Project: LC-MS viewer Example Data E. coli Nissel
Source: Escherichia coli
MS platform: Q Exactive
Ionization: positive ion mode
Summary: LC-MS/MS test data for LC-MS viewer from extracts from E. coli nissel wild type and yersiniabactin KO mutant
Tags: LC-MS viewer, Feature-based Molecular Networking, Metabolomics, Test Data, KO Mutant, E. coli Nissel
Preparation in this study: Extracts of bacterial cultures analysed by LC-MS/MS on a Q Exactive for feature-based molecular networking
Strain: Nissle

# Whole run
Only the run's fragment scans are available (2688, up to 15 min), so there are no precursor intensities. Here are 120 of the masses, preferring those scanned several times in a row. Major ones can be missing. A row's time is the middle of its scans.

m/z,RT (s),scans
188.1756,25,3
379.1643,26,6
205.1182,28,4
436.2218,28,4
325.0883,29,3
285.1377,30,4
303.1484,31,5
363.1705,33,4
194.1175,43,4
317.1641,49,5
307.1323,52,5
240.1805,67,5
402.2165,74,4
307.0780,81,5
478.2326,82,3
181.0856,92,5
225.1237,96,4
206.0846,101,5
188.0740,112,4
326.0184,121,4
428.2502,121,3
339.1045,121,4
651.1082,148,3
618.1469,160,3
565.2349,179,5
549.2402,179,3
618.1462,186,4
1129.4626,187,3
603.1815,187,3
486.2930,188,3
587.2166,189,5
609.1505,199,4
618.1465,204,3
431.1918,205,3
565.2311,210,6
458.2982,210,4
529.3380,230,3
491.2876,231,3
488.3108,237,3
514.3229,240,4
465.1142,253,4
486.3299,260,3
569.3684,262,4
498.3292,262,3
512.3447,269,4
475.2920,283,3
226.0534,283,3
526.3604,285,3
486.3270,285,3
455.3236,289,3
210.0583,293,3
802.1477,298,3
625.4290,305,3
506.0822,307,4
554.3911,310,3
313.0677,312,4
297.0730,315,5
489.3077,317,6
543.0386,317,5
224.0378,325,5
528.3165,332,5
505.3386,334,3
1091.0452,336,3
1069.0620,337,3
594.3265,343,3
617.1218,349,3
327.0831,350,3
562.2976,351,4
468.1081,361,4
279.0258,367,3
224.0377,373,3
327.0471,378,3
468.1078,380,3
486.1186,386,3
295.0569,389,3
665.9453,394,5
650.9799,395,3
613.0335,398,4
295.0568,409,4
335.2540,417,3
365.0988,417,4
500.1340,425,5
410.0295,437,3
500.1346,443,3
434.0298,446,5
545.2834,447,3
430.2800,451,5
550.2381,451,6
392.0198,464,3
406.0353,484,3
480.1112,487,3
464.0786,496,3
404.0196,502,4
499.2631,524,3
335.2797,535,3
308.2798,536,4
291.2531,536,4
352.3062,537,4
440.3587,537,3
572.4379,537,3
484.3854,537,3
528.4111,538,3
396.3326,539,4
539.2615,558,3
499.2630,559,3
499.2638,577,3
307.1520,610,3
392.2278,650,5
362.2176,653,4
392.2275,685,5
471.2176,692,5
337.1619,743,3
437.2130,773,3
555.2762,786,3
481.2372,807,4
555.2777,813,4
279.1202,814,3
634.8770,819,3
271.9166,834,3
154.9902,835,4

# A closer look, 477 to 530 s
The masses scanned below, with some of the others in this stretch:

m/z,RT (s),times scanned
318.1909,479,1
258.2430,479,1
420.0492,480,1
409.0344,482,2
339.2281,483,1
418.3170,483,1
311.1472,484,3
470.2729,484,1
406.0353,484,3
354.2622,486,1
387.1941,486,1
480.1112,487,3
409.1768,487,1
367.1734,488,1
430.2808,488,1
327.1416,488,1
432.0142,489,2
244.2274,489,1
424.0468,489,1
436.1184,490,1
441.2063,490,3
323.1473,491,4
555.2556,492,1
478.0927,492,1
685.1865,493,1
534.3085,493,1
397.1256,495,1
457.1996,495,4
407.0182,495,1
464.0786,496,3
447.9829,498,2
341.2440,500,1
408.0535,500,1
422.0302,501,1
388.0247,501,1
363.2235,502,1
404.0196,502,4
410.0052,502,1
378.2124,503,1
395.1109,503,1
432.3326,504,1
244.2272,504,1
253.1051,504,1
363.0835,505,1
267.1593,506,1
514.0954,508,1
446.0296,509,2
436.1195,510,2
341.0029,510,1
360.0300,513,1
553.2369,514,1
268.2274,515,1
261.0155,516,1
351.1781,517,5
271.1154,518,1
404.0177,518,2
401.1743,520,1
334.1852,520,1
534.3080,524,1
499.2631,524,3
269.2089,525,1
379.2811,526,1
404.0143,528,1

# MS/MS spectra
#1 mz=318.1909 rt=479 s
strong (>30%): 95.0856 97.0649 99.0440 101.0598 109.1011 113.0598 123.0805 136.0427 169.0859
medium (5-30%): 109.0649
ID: C15H28NO6+; most likely C15H24O6 as [M+NH4]+. No structure assigned. Estimated probability 0.90.
Peak formulas, by exact mass: 95.0856 = C7H11+; 97.0649 = C6H9O+; 99.0440 = C5H7O2+; 101.0598 = C5H9O2+; 109.0649 = C7H9O+; 109.1011 = C8H13+; 113.0598 = C6H9O2+; 123.0805 = C8H11O+; 169.0859 = C9H13O3+

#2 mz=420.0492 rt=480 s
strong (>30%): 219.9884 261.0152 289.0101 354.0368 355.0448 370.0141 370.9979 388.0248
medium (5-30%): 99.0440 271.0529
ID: Candidate ion formulas, none certain: C17H14N3O8S+ 0.63. If C17H14N3O8S+: assigned ions: 388.0248 C16H10N3O7S+, 271.0529 C14H11N2O2S+, 99.0440 C5H7O2+.

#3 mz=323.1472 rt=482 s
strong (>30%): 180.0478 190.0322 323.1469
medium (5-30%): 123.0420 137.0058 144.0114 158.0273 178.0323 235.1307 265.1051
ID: Ion formula C15H24NaO6+; adduct and structure open. A better scan would help confirm this.

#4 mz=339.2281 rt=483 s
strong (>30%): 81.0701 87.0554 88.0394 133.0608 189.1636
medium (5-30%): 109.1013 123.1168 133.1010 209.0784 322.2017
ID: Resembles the [M+H-H2O]+ spectrum of 3-hydroxylauroyl asparagine (CCCCCCCCCC(O)CC(=O)NC(CC(N)=O)C(=O)O, m/z 313.2122); the precursor differs by +C2H2. Ion formula C18H31N2O4+. Suggests C2H2 more (two carbons and a double bond). The formula is firmer than the structure.
Peak formulas, by exact mass: 81.0701 = C6H9+; 87.0554 = C3H7N2O+; 88.0394 = C3H6NO2+; 109.1013 = C8H13+; 123.1168 = C9H15+; 133.0608 = C4H9N2O3+; 133.1010 = C10H13+; 189.1636 = C14H21+; 322.2017 = C18H28NO4+ loss of NH3

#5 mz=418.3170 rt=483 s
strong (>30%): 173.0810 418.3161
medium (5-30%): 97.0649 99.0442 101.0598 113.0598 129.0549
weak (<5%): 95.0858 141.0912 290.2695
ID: Candidate ion formulas, none certain: C22H44NO6+ 0.78. If C22H44NO6+: assigned ions: 173.0810 C8H13O4+, 129.0549 C6H9O3+, 113.0598 C6H9O2+, 101.0598 C5H9O2+, 99.0442 C5H7O2+, 97.0649 C6H9O+.

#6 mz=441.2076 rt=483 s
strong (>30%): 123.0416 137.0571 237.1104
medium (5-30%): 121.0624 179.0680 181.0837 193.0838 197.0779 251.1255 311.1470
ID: C20H34NaO9+; most likely C20H34O9 as [M+Na]+. No structure assigned. Estimated probability 0.85.
Peak formulas, by exact mass: 121.0624 = C6H10NaO+; 123.0416 = C5H8NaO2+; 137.0571 = C6H10NaO2+; 179.0680 = C8H12NaO3+; 181.0837 = C8H14NaO3+; 193.0838 = C9H14NaO3+; 197.0779 = C8H14NaO4+; 237.1104 = C11H18NaO4+; 251.1255 = C12H20NaO4+; 311.1470 = C14H24NaO6+

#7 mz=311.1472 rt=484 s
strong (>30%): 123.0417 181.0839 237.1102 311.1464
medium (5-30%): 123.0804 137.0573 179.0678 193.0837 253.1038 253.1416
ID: C14H24NaO6+; most likely C14H24O6 as [M+Na]+. No structure assigned. Estimated probability 0.86.
Peak formulas, by exact mass: 123.0417 = C5H8NaO2+; 123.0804 = C8H11O+; 137.0573 = C6H10NaO2+; 179.0678 = C8H12NaO3+; 181.0839 = C8H14NaO3+; 193.0837 = C9H14NaO3+; 237.1102 = C11H18NaO4+ loss of C3H6O2; 253.1038 = C11H18NaO5+ loss of C3H6O; 253.1416 = C12H22NaO4+ loss of C2H2O2; 311.1464 = C14H24NaO6+ (precursor)

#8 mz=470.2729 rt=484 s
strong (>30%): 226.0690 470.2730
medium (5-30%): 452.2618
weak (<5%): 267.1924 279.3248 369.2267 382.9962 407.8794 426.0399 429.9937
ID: C22H41NNaO8+; most likely C22H41NO8 as [M+Na]+. No structure assigned. This ion alone may not settle the call. Estimated probability 0.90.
Peak formulas, by exact mass: 226.0690 = C8H13NNaO5+; 267.1924 = C14H28NaO3+; 452.2618 = C22H39NNaO7+ loss of H2O; 470.2730 = C22H41NNaO8+ (precursor)

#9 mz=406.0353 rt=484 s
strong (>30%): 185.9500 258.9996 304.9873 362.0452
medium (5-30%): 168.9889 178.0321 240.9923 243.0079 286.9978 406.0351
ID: C17H16N3O3S3+; most likely C17H15N3O3S3 as [M+H]+. No structure assigned. Estimated probability 0.74.
Peak formulas, by exact mass: 168.9889 = C6H5N2S2+; 178.0321 = C9H8NOS+; 240.9923 = C9H9N2S3+; 243.0079 = C9H11N2S3+; 258.9996 = C12H7N2OS2+; 286.9978 = C10H11N2O2S3+; 304.9873 = C13H9N2OS3+; 362.0452 = C16H16N3OS3+ loss of CO2; 406.0351 = C17H16N3O3S3+ (precursor)
Candidates for C17H15N3O3S3 [M+H]+, with the chance of each: CC1(C(=O)O)CSC(c2csc(C3CSC(c4ccccc4O)=N3)n2)=N1 (in silico), p=0.22; none of these, p=0.78

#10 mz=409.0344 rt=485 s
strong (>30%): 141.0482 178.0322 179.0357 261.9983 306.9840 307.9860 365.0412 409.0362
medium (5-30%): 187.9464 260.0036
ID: Likely iron adduct ion: FeC9H23NO11S+. Estimated probability 0.64.

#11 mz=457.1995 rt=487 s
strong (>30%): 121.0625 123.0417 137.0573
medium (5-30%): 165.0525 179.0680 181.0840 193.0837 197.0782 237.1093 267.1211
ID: Candidate ion formulas, none certain: C27H30NaO5+ 0.14.

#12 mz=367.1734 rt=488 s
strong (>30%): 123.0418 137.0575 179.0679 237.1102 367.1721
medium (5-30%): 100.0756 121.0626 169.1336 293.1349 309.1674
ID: C17H28NaO7+; most likely C17H28O7 as [M+Na]+. No structure assigned. Estimated probability 0.81.
Peak formulas, by exact mass: 121.0626 = C6H10NaO+; 123.0418 = C5H8NaO2+; 137.0575 = C6H10NaO2+; 179.0679 = C8H12NaO3+; 237.1102 = C11H18NaO4+; 293.1349 = C14H22NaO5+ loss of C3H6O2; 309.1674 = C15H26NaO5+ loss of C2H2O2; 367.1721 = C17H28NaO7+ (precursor)

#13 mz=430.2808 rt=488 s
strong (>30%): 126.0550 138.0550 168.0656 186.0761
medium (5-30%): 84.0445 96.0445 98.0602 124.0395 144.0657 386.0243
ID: Ion formula C22H40NO7+; adduct and structure open. Estimated probability 0.99.
Peak formulas, by exact mass: 84.0445 = C4H6NO+; 96.0445 = C5H6NO+; 98.0602 = C5H8NO+; 124.0395 = C6H6NO2+; 126.0550 = C6H8NO2+; 138.0550 = C7H8NO2+; 144.0657 = C6H10NO3+; 168.0656 = C8H10NO3+; 186.0761 = C8H12NO4+
Candidates for C22H41NO8 [M+H-H2O]+, with the chance of each: CCCCCCCCCCCC(O)CC(=O)OC1C(O)C(CO)OC(O)C1NC(C)=O, p=0.09; none of these, p=0.91

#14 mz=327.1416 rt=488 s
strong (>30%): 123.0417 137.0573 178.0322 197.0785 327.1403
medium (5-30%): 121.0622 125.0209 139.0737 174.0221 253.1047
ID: C14H24NaO7+; most likely C14H24O7 as [M+Na]+. No structure assigned. A better scan would help confirm this. Estimated probability 0.81.
Peak formulas, by exact mass: 121.0622 = C6H10NaO+; 123.0417 = C5H8NaO2+; 125.0209 = C4H6NaO3+; 137.0573 = C6H10NaO2+; 139.0737 = C6H12NaO2+; 197.0785 = C8H14NaO4+; 253.1047 = C11H18NaO5+ loss of C3H6O2; 327.1403 = C14H24NaO7+ (precursor)

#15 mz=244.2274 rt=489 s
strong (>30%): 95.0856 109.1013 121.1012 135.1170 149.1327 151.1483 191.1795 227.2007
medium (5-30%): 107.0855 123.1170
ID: Ion formula C14H30NO2+; adduct and structure open. Estimated probability 1.00.
Peak formulas, by exact mass: 95.0856 = C7H11+; 107.0855 = C8H11+; 109.1013 = C8H13+; 121.1012 = C9H13+; 123.1170 = C9H15+; 149.1327 = C11H17+; 151.1483 = C11H19+; 191.1795 = C14H23+ loss of 2 H2O + NH3; 227.2007 = C14H27O2+ loss of NH3

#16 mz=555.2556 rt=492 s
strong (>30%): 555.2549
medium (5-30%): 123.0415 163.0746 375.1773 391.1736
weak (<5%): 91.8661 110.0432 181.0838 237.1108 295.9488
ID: Tentative composition C29H40NaO9+. Estimated probability 0.64.
Peak formulas, by exact mass: 123.0415 = C5H8NaO2+; 163.0746 = C10H11O2+; 181.0838 = C8H14NaO3+; 237.1108 = C11H18NaO4+; 375.1773 = C19H28NaO6+; 555.2549 = C29H40NaO9+ (precursor)

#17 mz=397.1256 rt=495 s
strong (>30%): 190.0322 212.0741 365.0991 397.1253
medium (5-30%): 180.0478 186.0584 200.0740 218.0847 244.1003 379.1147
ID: C18H25N2O4S2+; most likely C18H24N2O4S2 as [M+H]+. No structure assigned. Estimated probability 0.98.
Peak formulas, by exact mass: 180.0478 = C9H10NOS+; 186.0584 = C8H12NO2S+; 190.0322 = C10H8NOS+; 200.0740 = C9H14NO2S+; 212.0741 = C10H14NO2S+; 218.0847 = C9H16NO3S+; 244.1003 = C11H18NO3S+; 365.0991 = C17H21N2O3S2+ loss of CH4O; 379.1147 = C18H23N2O3S2+ loss of H2O; 397.1253 = C18H25N2O4S2+ (precursor)
Candidates for C18H24N2O4S2 [M+H]+, with the chance of each: COC(=O)C(C)(C)C(O)C1CSC(C2CSC(c3ccccc3O)=N2)N1 (in silico), p=0.06; COC(=O)C(C)CC(O)C1CSC(C2CSC(c3ccccc3O)=N2)N1 (in silico), p=0.05; COC(=O)CCCC(O)C1CSC(C2CSC(c3ccccc3O)=N2)N1 (in silico), p=0.03; none of these, p=0.86

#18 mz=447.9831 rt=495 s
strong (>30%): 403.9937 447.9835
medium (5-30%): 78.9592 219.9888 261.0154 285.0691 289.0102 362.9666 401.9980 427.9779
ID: Precursor loses HF to 427.9779, CO2 to 403.9937.

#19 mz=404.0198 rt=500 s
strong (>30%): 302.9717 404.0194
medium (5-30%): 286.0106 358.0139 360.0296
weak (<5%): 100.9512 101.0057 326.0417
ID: C17H14N3O3S3+; most likely C17H13N3O3S3 as [M+H]+. No structure assigned. Estimated probability 0.76.
Peak formulas, by exact mass: 286.0106 = C13H8N3OS2+; 302.9717 = C13H7N2OS3+; 358.0139 = C16H12N3OS3+ loss of CH2O2; 360.0296 = C16H14N3OS3+ loss of CO2; 404.0194 = C17H14N3O3S3+ (precursor)
Candidates for C17H13N3O3S3 [M+H]+, with the chance of each: CC1(C(=O)O)CSC(c2csc(-c3csc(-c4ccccc4O)n3)n2)=N1 (in silico), p=0.15; none of these, p=0.85

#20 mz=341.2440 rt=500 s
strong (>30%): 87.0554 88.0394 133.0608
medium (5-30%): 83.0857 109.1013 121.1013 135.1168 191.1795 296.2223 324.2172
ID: C18H33N2O4+; most likely C18H32N2O4 as [M+H]+. No structure assigned. Estimated probability 0.92.
Peak formulas, by exact mass: 83.0857 = C6H11+; 87.0554 = C3H7N2O+; 88.0394 = C3H6NO2+; 109.1013 = C8H13+; 121.1013 = C9H13+; 133.0608 = C4H9N2O3+; 135.1168 = C10H15+; 191.1795 = C14H23+; 296.2223 = C17H30NO3+ loss of CH3NO; 324.2172 = C18H30NO4+ loss of NH3

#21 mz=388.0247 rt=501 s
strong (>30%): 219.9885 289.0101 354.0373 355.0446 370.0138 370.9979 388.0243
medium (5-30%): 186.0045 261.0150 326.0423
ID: C17H14N3O2S3+; most likely C17H13N3O2S3 as [M+H]+. No structure assigned. Estimated probability 0.97.
Peak formulas, by exact mass: 186.0045 = C7H8NOS2+; 219.9885 = C10H6NOS2+; 261.0150 = C12H9N2OS2+; 289.0101 = C13H9N2O2S2+ loss of C4H5NS; 326.0423 = C16H12N3OS2+ loss of CH2OS; 354.0373 = C17H12N3O2S2+ loss of H2S; 355.0446 = C17H13N3O2S2+•; 370.0138 = C17H12N3OS3+ loss of H2O; 370.9979 = C17H11N2O2S3+ loss of NH3; 388.0243 = C17H14N3O2S3+ (precursor)

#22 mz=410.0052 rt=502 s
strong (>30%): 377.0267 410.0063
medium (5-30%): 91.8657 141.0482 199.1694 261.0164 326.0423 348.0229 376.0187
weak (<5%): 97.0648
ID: Appears at about the same time as scan 21, and together they fit one molecule, C17H13N3O2S3, as [M+H]+ there and [M+Na]+ here. So this ion is probably C17H13N3NaO2S3+.
Peak formulas, by exact mass: 261.0164 = C12H9N2OS2+; 326.0423 = C16H12N3OS2+ loss of CHNaOS; 348.0229 = C16H11N3NaOS2+ loss of CH2OS; 376.0187 = C17H11N3NaO2S2+ loss of H2S; 377.0267 = C17H12N3NaO2S2+•; 410.0063 = C17H13N3NaO2S3+ (precursor)

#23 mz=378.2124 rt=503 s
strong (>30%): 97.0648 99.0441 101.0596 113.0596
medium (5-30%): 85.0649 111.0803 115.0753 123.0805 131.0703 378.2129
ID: Ion formula C17H32NO8+; adduct and structure open. Estimated probability 0.95.
Peak formulas, by exact mass: 85.0649 = C5H9O+; 97.0648 = C6H9O+; 99.0441 = C5H7O2+; 101.0596 = C5H9O2+; 111.0803 = C7H11O+; 113.0596 = C6H9O2+; 115.0753 = C6H11O2+; 123.0805 = C8H11O+; 131.0703 = C6H11O3+; 378.2129 = C17H32NO8+ (precursor)
Candidates for C17H28O8 [M+NH4]+, with the chance of each: C(OCC(COCC1CO1)(COCC1CO1)COCC1CO1)C1CO1, p=0.25; none of these, p=0.75

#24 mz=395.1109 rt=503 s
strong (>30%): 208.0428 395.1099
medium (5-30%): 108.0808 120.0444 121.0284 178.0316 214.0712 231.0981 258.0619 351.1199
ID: C18H23N2O4S2+; most likely C18H22N2O4S2 as [M+H]+. No structure assigned. Estimated probability 0.93.
Peak formulas, by exact mass: 108.0808 = C7H10N+; 120.0444 = C7H6NO+; 121.0284 = C7H5O2+; 178.0316 = C9H8NOS+; 208.0428 = C10H10NO2S+; 214.0712 = C10H16NS2+; 231.0981 = C10H19N2S2+; 258.0619 = C11H16NO2S2+; 351.1199 = C17H23N2O2S2+ loss of CO2; 395.1099 = C18H23N2O4S2+ (precursor)
Candidates for C18H22N2O4S2 [M+H]+, with the chance of each: CC1(C(=O)O)CSC(C(C)(C)C(O)C2CSC(c3ccccc3O)=N2)=N1 (in silico), p=0.06; CC1(C(=O)O)CSC(C(C)(C)C(S)C2COC(c3ccccc3O)=N2)=N1 (in silico), p=0.04; none of these, p=0.90

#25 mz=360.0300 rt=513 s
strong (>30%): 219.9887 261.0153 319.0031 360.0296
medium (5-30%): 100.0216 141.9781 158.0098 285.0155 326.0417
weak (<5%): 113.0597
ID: Precursor loses H2S to 326.0417. Candidate ion formulas, none certain: C10H15N3NaO6S2+ 0.11.

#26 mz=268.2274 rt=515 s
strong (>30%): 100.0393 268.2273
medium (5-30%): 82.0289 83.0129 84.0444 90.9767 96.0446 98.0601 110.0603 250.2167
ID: Ion formula C16H30NO2+; adduct and structure open. Estimated probability 1.00.
Peak formulas, by exact mass: 82.0289 = C4H4NO+; 83.0129 = C4H3O2+; 84.0444 = C4H6NO+; 96.0446 = C5H6NO+; 98.0601 = C5H8NO+; 100.0393 = C4H6NO2+; 110.0603 = C6H8NO+; 250.2167 = C16H28NO+ loss of H2O; 268.2273 = C16H30NO2+ (precursor)

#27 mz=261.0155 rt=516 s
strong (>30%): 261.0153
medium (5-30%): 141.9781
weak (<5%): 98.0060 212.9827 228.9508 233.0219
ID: C12H9N2OS2+; most likely C12H8N2OS2 as [M+H]+. No structure assigned. Estimated probability 0.91. Class: Azoles.
Peak formulas, by exact mass: 98.0060 = C4H4NS+; 141.9781 = C5H4NS2+; 261.0153 = C12H9N2OS2+ (precursor)
Candidates for C12H8N2OS2 [M+H]+, with the chance of each: 4-[4-(1,3-thiazol-2-yl)-1,3-thiazol-2-yl]phenol, Oc1ccc(-c2nc(-c3nccs3)cs2)cc1, p=0.04; 2-[4-(1,3-thiazol-2-yl)-1,3-thiazol-2-yl]phenol, Oc1ccccc1-c1nc(-c2nccs2)cs1, p=0.04; 3-[4-(1,3-thiazol-2-yl)-1,3-thiazol-2-yl]phenol, Oc1cccc(-c2nc(-c3nccs3)cs2)c1, p=0.04; none of these, p=0.88

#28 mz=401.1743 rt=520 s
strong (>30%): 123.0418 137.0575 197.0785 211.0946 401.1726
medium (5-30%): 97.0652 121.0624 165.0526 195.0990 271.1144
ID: By mass alone: 97.0652 C6H9O+.

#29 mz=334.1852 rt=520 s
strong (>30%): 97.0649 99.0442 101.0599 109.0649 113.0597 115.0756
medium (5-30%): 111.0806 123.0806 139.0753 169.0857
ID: C15H28NO7+; most likely C15H24O7 as [M+NH4]+. No structure assigned. Estimated probability 0.92.
Peak formulas, by exact mass: 97.0649 = C6H9O+; 99.0442 = C5H7O2+; 101.0599 = C5H9O2+; 109.0649 = C7H9O+; 111.0806 = C7H11O+; 113.0597 = C6H9O2+; 115.0756 = C6H11O2+; 123.0806 = C8H11O+; 139.0753 = C8H11O2+; 169.0857 = C9H13O3+

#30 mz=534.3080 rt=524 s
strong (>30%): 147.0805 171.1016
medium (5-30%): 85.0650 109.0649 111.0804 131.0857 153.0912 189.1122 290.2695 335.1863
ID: C29H44NO8+; most likely C29H40O8 as [M+NH4]+. No structure assigned. Estimated probability 0.99.
Peak formulas, by exact mass: 85.0650 = C5H9O+; 109.0649 = C7H9O+; 111.0804 = C7H11O+; 131.0857 = C10H11+; 147.0805 = C10H11O+; 153.0912 = C9H13O2+; 171.1016 = C9H15O3+; 189.1122 = C9H17O4+; 290.2695 = C16H36NO3+; 335.1863 = C19H27O5+

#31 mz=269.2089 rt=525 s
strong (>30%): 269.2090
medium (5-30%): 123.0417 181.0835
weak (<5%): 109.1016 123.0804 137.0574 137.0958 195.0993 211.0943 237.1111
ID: Ion formula C14H30NaO3+; adduct and structure open. This ion alone may not settle the call.

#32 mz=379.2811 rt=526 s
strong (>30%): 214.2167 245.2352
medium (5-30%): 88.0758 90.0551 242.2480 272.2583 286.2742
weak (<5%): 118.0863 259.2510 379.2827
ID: Candidate ion formulas, none certain: C18H39N2O6+ 0.53. If C18H39N2O6+: peaks explained: 286.2742 C17H36NO2+, 272.2583 C16H34NO2+, 242.2480 C15H32NO+, 214.2167 C13H28NO+, 90.0551 C3H8NO2+, 88.0758 C4H10NO+.

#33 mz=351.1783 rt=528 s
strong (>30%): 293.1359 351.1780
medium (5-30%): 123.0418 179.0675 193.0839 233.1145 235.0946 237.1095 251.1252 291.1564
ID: C17H28NaO6+; most likely C17H28O6 as [M+Na]+. No structure assigned. Estimated probability 0.86.
Peak formulas, by exact mass: 123.0418 = C5H8NaO2+; 179.0675 = C8H12NaO3+; 193.0839 = C9H14NaO3+; 233.1145 = C12H18NaO3+; 235.0946 = C11H16NaO4+; 237.1095 = C11H18NaO4+; 251.1252 = C12H20NaO4+; 291.1564 = C15H24NaO4+ loss of C2H4O2; 293.1359 = C14H22NaO5+ loss of C3H6O; 351.1780 = C17H28NaO6+ (precursor)

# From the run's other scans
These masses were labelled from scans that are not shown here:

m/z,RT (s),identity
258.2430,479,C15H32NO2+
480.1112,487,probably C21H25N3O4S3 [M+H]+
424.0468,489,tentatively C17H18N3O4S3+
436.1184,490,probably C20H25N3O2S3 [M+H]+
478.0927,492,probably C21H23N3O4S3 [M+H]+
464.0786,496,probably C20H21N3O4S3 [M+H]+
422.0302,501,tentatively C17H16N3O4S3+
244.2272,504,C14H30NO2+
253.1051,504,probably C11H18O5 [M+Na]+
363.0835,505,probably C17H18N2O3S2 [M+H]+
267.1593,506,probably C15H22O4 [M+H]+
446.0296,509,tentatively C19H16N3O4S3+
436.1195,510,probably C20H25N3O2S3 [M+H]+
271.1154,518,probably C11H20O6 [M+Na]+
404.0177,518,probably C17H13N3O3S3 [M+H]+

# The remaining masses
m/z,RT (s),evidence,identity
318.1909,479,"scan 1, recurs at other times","probably C15H24O6 [M+NH4]+ (perhaps background, or a peak's tail)"
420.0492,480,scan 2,no label
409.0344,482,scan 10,probably an iron adduct ion
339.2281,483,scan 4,C18H31N2O4+
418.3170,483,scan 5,no label
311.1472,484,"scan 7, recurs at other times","probably C14H24O6 [M+Na]+ (perhaps background, or a peak's tail)"
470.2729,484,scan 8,probably C22H41NO8 [M+Na]+
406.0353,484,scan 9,probably C17H15N3O3S3 [M+H]+
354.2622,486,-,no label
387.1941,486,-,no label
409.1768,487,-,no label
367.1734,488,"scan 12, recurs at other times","probably C17H28O7 [M+Na]+ (perhaps background, or a peak's tail)"
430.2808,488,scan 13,C22H40NO7+
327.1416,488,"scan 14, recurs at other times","probably C14H24O7 [M+Na]+ (perhaps background, or a peak's tail)"
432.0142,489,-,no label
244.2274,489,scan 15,C14H30NO2+
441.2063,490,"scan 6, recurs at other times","probably C20H34O9 [M+Na]+ (perhaps background, or a peak's tail)"
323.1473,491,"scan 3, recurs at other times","probably C15H24NaO6+ (perhaps background, or a peak's tail)"
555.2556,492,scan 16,tentatively C29H40NaO9+
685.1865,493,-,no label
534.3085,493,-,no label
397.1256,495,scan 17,probably C18H24N2O4S2 [M+H]+
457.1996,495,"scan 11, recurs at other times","no label (perhaps background, or a peak's tail)"
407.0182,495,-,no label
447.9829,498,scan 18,no label
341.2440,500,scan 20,probably C18H32N2O4 [M+H]+
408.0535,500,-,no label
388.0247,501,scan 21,probably C17H13N3O2S3 [M+H]+
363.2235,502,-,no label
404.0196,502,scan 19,probably C17H13N3O3S3 [M+H]+
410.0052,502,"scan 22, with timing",probably [M+Na]+ of the molecule that gives 388.0247 (C17H13N3O2S3)
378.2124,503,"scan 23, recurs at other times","C17H32NO8+ (perhaps background, or a peak's tail)"
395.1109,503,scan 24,probably C18H22N2O4S2 [M+H]+
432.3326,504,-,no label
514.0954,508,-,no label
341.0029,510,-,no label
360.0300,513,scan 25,no label
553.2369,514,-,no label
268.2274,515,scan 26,C16H30NO2+
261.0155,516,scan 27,probably C12H8N2OS2 [M+H]+
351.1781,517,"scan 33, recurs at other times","probably C17H28O6 [M+Na]+ (perhaps background, or a peak's tail)"
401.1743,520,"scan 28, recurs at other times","no label (perhaps background, or a peak's tail)"
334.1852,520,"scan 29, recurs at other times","probably C15H24O7 [M+NH4]+ (perhaps background, or a peak's tail)"
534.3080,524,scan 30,probably C29H40O8 [M+NH4]+
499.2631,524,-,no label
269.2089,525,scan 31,probably C14H30NaO3+
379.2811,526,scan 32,no label
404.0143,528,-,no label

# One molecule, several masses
- At 501 s, 2 masses probably come from one molecule, C17H13N3O2S3: 388.0247 [M+H]+ and 410.0052 [M+Na]+.